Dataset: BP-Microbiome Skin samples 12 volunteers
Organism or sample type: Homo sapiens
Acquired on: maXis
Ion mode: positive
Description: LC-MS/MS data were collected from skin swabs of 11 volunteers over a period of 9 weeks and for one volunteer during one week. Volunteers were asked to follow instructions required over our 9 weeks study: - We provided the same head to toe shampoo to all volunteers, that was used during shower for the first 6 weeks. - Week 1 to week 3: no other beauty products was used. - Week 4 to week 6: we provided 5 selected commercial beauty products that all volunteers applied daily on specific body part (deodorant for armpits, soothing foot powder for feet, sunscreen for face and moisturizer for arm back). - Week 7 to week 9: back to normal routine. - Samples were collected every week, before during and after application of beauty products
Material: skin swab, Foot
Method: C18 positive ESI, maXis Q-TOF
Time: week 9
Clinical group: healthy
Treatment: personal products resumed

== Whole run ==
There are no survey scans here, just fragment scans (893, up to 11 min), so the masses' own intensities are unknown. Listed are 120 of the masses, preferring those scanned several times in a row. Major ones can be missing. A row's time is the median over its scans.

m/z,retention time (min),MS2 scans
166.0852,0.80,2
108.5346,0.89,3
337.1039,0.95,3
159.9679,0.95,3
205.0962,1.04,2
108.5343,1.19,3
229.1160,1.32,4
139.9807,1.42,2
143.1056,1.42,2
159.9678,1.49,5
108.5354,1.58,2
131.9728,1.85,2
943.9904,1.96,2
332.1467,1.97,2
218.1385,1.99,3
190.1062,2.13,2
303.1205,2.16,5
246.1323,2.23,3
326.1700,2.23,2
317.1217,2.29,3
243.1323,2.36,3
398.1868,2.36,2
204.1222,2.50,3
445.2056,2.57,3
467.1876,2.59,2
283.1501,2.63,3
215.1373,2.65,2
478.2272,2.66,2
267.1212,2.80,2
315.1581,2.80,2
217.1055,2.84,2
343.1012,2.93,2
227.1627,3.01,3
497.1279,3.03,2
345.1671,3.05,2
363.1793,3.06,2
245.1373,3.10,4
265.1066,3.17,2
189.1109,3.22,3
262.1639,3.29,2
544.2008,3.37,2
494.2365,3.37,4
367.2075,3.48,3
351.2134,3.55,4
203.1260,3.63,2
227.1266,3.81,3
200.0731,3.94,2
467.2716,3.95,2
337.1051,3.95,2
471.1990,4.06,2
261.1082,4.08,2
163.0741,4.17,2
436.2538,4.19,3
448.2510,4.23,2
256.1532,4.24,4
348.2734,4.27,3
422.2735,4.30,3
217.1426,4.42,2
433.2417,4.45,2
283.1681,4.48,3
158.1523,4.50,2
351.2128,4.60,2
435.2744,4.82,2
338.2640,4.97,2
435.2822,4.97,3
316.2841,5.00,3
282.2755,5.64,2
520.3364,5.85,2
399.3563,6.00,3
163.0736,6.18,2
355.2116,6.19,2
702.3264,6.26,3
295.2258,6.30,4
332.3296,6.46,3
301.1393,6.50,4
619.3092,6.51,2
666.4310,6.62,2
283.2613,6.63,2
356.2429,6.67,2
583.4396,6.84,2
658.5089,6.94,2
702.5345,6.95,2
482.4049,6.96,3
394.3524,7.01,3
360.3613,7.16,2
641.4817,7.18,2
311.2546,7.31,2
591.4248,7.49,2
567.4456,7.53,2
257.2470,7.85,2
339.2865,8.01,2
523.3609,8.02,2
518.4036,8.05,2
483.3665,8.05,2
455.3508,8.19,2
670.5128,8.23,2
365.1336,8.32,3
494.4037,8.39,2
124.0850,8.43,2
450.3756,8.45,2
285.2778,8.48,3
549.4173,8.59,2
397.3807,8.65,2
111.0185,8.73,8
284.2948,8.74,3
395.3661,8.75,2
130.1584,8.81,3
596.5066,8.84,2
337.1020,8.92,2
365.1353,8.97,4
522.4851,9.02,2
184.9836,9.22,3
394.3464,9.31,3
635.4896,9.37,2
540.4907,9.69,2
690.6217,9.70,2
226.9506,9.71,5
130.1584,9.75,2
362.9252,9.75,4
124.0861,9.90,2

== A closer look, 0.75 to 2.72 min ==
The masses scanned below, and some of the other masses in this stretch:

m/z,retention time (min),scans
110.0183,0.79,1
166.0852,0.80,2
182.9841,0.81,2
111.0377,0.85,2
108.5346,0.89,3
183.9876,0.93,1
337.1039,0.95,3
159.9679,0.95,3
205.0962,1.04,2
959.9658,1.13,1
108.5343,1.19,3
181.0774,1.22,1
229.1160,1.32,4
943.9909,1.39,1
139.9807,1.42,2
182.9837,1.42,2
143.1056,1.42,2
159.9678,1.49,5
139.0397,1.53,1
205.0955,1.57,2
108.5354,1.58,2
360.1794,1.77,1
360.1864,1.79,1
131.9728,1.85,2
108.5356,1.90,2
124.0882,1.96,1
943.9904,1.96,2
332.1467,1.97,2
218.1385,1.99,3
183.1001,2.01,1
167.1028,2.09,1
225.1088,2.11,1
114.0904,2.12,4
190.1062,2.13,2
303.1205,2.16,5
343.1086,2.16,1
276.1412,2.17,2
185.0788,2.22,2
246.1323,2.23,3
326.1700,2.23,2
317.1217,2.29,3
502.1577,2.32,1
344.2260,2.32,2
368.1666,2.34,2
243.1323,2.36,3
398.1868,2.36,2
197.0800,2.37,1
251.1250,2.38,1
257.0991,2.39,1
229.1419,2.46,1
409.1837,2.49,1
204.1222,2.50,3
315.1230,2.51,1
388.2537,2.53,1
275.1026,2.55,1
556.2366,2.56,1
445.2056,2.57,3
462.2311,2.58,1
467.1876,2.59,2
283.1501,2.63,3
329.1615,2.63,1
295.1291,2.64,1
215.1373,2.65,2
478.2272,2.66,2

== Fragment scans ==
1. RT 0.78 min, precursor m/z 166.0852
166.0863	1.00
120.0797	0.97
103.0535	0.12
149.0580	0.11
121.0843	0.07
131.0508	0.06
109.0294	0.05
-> Likely Phenylalanine, NC(Cc1ccccc1)C(=O)O (C9H11NO2, [M+H]+). A better scan would help confirm this.
Chance of each structure for C9H11NO2 [M+H]+: Phenylalanine, NC(Cc1ccccc1)C(=O)O, p=0.75; other, p=0.25

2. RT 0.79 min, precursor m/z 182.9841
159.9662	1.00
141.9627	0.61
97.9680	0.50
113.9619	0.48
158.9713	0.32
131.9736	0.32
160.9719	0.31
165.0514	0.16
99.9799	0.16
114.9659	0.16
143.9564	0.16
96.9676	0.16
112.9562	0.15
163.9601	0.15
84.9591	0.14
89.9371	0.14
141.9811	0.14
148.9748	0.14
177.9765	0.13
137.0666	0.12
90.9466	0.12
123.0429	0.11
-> Reads as inorganic or metal-containing ion.

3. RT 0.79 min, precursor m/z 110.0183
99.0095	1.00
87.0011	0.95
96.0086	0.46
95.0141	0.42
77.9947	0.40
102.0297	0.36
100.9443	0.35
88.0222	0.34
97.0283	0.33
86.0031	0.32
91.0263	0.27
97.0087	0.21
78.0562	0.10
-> Unassigned.

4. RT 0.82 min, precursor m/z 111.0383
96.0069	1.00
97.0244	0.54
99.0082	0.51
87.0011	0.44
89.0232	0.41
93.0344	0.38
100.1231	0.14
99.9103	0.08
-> No confident match or formula.

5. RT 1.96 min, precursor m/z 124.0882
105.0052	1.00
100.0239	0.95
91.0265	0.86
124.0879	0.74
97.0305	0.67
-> Best ion formula, uncertain: C6H10N3+. A better scan would help confirm this. Much of the strong signal is not assigned to this ion.

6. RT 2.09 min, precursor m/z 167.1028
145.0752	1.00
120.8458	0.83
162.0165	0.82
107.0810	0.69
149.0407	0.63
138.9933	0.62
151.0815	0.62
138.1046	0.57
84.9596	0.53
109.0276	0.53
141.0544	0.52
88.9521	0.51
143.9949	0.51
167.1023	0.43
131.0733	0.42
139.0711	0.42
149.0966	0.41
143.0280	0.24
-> Precursor loses C2H4 to 139.0711, C2H4O2 to 107.0810.

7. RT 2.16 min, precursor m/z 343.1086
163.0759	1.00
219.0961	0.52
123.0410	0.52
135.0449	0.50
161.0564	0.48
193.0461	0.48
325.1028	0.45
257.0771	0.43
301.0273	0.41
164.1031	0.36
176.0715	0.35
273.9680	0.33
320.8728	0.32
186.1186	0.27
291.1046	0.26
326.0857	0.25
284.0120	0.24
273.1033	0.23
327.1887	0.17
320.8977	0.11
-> Ranked ion formulas (unconfirmed): C12H20N2NaO8+ 0.12.

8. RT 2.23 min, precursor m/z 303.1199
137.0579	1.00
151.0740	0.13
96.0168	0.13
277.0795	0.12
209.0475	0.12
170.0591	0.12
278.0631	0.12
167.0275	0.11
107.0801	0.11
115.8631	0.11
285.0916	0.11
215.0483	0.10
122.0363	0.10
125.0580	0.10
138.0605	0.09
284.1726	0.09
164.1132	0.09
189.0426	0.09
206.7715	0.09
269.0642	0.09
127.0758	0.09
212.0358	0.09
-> Best ion formula, uncertain: C15H20NaO5+.

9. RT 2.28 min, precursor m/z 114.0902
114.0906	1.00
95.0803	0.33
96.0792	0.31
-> Best ion formula, uncertain: C6H12NO+. A better scan would help confirm this.

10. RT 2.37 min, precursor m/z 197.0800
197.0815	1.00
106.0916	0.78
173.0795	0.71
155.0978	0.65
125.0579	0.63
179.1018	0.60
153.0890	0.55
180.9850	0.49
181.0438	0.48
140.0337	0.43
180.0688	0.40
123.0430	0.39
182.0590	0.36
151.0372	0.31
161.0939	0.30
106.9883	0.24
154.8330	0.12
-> Composition C10H13O4+; not identified further. A better scan would help confirm this. Much of the strong signal is not assigned to this ion.

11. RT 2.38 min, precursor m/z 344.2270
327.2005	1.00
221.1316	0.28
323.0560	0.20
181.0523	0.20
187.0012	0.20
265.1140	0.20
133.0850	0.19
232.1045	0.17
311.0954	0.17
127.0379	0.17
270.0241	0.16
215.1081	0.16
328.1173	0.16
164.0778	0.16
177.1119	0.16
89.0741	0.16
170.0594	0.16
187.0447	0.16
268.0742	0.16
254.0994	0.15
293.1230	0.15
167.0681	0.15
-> Composition C14H34NO8+; not identified further. A better scan would help confirm this. Much of the strong signal is not assigned to this ion.

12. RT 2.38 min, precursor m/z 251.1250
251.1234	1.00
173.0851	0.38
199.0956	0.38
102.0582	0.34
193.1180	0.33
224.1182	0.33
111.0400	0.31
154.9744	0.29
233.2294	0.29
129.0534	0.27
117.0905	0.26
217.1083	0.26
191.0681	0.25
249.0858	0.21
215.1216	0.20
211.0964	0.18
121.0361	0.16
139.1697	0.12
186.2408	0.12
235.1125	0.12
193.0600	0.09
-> Best ion formula, uncertain: C12H20NaO4+. A better scan would help confirm this.

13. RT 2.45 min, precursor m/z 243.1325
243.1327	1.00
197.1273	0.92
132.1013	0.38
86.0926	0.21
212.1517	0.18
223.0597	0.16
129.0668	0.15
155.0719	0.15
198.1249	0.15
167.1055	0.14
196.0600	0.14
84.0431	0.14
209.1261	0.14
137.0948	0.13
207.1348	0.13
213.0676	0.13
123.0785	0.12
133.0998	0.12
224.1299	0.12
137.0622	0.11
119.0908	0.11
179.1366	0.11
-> Composition C11H19N2O4+; not identified further. A better scan would help confirm this.

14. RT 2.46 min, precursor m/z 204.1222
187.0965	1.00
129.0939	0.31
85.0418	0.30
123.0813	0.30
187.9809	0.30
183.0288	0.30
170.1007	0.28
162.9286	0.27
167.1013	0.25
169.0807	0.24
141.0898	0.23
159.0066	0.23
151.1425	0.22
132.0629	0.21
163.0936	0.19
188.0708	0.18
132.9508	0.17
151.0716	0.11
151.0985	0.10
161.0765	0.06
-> Best ion formula, uncertain: C9H18NO4+. Much of the strong signal is not assigned to this ion.

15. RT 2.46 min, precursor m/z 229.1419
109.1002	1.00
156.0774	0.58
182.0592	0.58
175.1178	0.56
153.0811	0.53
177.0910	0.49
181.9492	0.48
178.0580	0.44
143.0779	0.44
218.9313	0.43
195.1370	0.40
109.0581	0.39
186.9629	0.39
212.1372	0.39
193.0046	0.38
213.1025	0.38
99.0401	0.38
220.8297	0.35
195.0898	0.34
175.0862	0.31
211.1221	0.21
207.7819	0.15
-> Best ion formula, uncertain: C12H21O4+. A better scan would help confirm this. Much of the strong signal is not assigned to this ion.

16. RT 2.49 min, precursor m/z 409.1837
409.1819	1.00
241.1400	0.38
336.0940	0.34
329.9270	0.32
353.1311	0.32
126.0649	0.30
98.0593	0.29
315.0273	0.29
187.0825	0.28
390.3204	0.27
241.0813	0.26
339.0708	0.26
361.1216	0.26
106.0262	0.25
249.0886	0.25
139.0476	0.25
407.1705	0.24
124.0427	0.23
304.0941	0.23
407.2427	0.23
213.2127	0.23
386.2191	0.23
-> Best ion formula, uncertain: C19H30NaO8+. This ion alone may not settle the call. Much of the strong signal is not assigned to this ion.

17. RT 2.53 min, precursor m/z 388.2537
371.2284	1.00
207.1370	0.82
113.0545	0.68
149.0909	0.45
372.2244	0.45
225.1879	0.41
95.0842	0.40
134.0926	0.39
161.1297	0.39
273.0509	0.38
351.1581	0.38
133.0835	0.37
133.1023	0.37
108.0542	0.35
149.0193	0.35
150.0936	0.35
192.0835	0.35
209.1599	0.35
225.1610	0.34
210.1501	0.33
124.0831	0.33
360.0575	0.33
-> Best ion formula, uncertain: C16H38NO9+. A better scan would help confirm this. Much of the strong signal is not assigned to this ion.

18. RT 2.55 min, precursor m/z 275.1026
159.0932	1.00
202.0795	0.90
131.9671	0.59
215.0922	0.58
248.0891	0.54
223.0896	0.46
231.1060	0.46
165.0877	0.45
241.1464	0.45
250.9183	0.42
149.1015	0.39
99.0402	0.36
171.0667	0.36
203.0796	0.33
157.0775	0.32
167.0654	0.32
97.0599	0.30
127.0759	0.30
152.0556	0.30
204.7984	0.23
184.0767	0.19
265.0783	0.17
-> Best ion formula, uncertain: C14H15N2O4+. A better scan would help confirm this. Much of the strong signal is not assigned to this ion.

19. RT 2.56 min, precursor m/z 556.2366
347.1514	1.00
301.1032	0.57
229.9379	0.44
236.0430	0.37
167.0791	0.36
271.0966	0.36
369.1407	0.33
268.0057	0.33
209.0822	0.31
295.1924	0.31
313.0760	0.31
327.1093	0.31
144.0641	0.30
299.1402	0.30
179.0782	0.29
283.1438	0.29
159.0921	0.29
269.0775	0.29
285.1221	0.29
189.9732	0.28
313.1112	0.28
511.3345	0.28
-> Best ion formula, uncertain: C26H38NO12+. The call may need more than this one scan.

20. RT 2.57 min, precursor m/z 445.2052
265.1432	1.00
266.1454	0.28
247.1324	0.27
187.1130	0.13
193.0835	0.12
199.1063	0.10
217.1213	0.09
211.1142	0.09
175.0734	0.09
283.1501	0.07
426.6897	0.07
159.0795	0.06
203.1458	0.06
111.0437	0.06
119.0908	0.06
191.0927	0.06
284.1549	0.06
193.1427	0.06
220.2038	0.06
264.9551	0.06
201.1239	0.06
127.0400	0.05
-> Composition C21H33O10+; not identified further. A better scan would help confirm this.
Chance of each structure for C21H32O10 [M+H]+: dihydrophaseic acid 4-O-glucoside, CC(C=CC1(O)C2(C)COC1(C)CC(OC1OC(CO)C(O)C(O)C1O)C2)=CC(=O)O, p=0.17; other, p=0.83

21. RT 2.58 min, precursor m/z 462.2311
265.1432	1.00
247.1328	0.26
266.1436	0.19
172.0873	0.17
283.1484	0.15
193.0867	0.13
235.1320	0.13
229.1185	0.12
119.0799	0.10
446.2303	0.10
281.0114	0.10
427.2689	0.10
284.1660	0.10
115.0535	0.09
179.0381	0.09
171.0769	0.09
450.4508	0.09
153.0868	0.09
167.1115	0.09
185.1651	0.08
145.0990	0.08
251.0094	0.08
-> Likely formula C21H32O10 ([M+NH4]+, ion C21H36NO10+). A better scan would help confirm this.
Chance of each structure for C21H32O10 [M+NH4]+: dihydrophaseic acid 4-O-glucoside, CC(C=CC1(O)C2(C)COC1(C)CC(OC1OC(CO)C(O)C(O)C1O)C2)=CC(=O)O, p=0.42; other, p=0.58

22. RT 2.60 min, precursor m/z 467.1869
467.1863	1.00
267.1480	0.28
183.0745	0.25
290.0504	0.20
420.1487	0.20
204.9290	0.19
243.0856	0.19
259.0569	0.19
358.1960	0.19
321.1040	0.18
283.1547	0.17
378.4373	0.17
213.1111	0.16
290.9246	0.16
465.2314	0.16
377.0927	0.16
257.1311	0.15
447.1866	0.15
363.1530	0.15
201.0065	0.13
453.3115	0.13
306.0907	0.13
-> Comes out with scan 21, and together they fit one molecule, C21H32O10, as [M+NH4]+ there and [M+Na]+ here. That would make the ion C21H32NaO10+.

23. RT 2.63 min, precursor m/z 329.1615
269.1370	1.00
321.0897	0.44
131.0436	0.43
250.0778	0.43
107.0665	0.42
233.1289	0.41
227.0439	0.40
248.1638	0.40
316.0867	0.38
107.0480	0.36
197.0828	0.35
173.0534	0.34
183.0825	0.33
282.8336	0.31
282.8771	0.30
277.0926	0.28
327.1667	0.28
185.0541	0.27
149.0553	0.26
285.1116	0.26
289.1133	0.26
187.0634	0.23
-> Best ion formula, uncertain: C16H25O7+. Possibly formed in the source. Much of the strong signal is not assigned to this ion.

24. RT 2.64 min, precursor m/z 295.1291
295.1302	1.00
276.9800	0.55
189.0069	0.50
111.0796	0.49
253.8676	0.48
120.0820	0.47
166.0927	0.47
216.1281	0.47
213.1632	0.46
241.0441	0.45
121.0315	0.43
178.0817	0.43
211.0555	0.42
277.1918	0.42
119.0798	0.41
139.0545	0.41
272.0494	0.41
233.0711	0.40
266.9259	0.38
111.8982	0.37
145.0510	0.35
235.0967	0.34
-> Best ion formula, uncertain: C14H19N2O5+. This ion alone may not settle the call. Much of the strong signal is not assigned to this ion.

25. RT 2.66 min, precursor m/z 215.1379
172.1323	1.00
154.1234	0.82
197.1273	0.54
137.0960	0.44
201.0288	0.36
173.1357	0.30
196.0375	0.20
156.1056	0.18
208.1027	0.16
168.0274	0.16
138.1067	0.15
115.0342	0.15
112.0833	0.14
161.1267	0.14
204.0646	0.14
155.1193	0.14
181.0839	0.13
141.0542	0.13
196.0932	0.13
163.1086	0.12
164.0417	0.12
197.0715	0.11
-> Likely formula C10H18N2O3 ([M+H]+, ion C10H19N2O3+). A better scan would help confirm this.
Chance of each structure for C10H18N2O3 [M+H]+: Dethiobiotin, CC1NC(=O)NC1CCCCCC(=O)O, p=0.35; 2-[1-[(carbamoylamino)methyl]cyclohexyl]acetic acid, NC(=O)NCC1(CC(=O)O)CCCCC1, p=0.14; other, p=0.51

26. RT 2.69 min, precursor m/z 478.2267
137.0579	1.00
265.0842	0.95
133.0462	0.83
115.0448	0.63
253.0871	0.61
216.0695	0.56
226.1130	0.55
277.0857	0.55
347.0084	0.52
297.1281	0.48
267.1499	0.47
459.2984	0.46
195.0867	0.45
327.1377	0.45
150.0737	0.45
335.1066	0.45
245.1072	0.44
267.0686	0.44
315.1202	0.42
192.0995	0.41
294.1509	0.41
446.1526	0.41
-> Best ion formula, uncertain: C21H36NO11+. A better scan would help confirm this. Much of the strong signal is not assigned to this ion.

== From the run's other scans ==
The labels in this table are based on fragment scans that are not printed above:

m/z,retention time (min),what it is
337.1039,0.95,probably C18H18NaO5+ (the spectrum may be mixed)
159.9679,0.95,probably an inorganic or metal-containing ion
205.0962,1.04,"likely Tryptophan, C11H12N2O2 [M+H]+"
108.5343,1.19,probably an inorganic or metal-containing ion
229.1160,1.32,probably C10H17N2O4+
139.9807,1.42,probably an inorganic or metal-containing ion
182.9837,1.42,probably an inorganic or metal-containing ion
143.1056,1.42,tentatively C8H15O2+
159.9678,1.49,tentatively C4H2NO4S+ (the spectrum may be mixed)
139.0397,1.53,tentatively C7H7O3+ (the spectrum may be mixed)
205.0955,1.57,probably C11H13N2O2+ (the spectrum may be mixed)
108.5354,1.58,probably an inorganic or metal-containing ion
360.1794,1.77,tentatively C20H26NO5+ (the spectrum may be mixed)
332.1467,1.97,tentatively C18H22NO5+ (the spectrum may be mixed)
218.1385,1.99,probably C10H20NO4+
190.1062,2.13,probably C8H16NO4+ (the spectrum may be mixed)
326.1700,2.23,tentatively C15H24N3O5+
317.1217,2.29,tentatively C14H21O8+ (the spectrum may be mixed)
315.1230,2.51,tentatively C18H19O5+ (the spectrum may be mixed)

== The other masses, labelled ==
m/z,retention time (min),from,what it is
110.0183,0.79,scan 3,unlabelled
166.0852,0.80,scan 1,"likely Phenylalanine, C9H11NO2 [M+H]+"
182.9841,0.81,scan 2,probably an inorganic or metal-containing ion
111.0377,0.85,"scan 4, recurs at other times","unlabelled (perhaps background, or a peak's tail)"
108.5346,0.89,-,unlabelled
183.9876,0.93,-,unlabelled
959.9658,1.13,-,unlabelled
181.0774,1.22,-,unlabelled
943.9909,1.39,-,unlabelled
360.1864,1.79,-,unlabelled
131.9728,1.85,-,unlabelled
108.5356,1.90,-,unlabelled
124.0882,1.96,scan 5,tentatively C6H10N3+ (the spectrum may be mixed)
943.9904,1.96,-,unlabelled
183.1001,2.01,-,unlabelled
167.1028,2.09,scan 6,unlabelled
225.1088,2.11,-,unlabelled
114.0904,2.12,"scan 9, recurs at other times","tentatively C6H12NO+ (perhaps background, or a peak's tail)"
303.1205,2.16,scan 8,tentatively C15H20NaO5+
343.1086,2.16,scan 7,unlabelled
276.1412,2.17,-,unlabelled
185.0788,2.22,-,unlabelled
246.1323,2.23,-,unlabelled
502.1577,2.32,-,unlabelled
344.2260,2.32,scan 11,probably C14H34NO8+ (the spectrum may be mixed)
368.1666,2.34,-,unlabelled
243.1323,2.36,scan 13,probably C11H19N2O4+
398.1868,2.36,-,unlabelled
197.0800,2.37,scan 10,probably C10H13O4+ (the spectrum may be mixed)
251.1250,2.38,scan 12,tentatively C12H20NaO4+
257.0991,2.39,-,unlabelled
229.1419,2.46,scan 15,tentatively C12H21O4+ (the spectrum may be mixed)
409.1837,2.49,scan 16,tentatively C19H30NaO8+ (the spectrum may be mixed)
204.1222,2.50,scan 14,tentatively C9H18NO4+ (the spectrum may be mixed)
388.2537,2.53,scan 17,tentatively C16H38NO9+ (the spectrum may be mixed)
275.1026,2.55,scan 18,tentatively C14H15N2O4+ (the spectrum may be mixed)
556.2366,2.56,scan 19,tentatively C26H38NO12+
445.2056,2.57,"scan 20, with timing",probably [M+H]+ of the molecule that gives 462.2311 (C21H32O10)
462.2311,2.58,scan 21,probably C21H32O10 [M+NH4]+
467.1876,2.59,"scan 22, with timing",probably [M+Na]+ of the molecule that gives 462.2311 (C21H32O10)
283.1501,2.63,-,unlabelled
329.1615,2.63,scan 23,tentatively C16H25O7+ (the spectrum may be mixed)
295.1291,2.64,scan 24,tentatively C14H19N2O5+ (the spectrum may be mixed)
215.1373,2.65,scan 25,probably C10H18N2O3 [M+H]+
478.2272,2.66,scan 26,tentatively C21H36NO11+ (the spectrum may be mixed)

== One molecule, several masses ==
- At 2.58 min, 3 masses probably come from one molecule, C21H32O10: 462.2311 [M+NH4]+, 445.2056 [M+H]+ and 467.1876 [M+Na]+.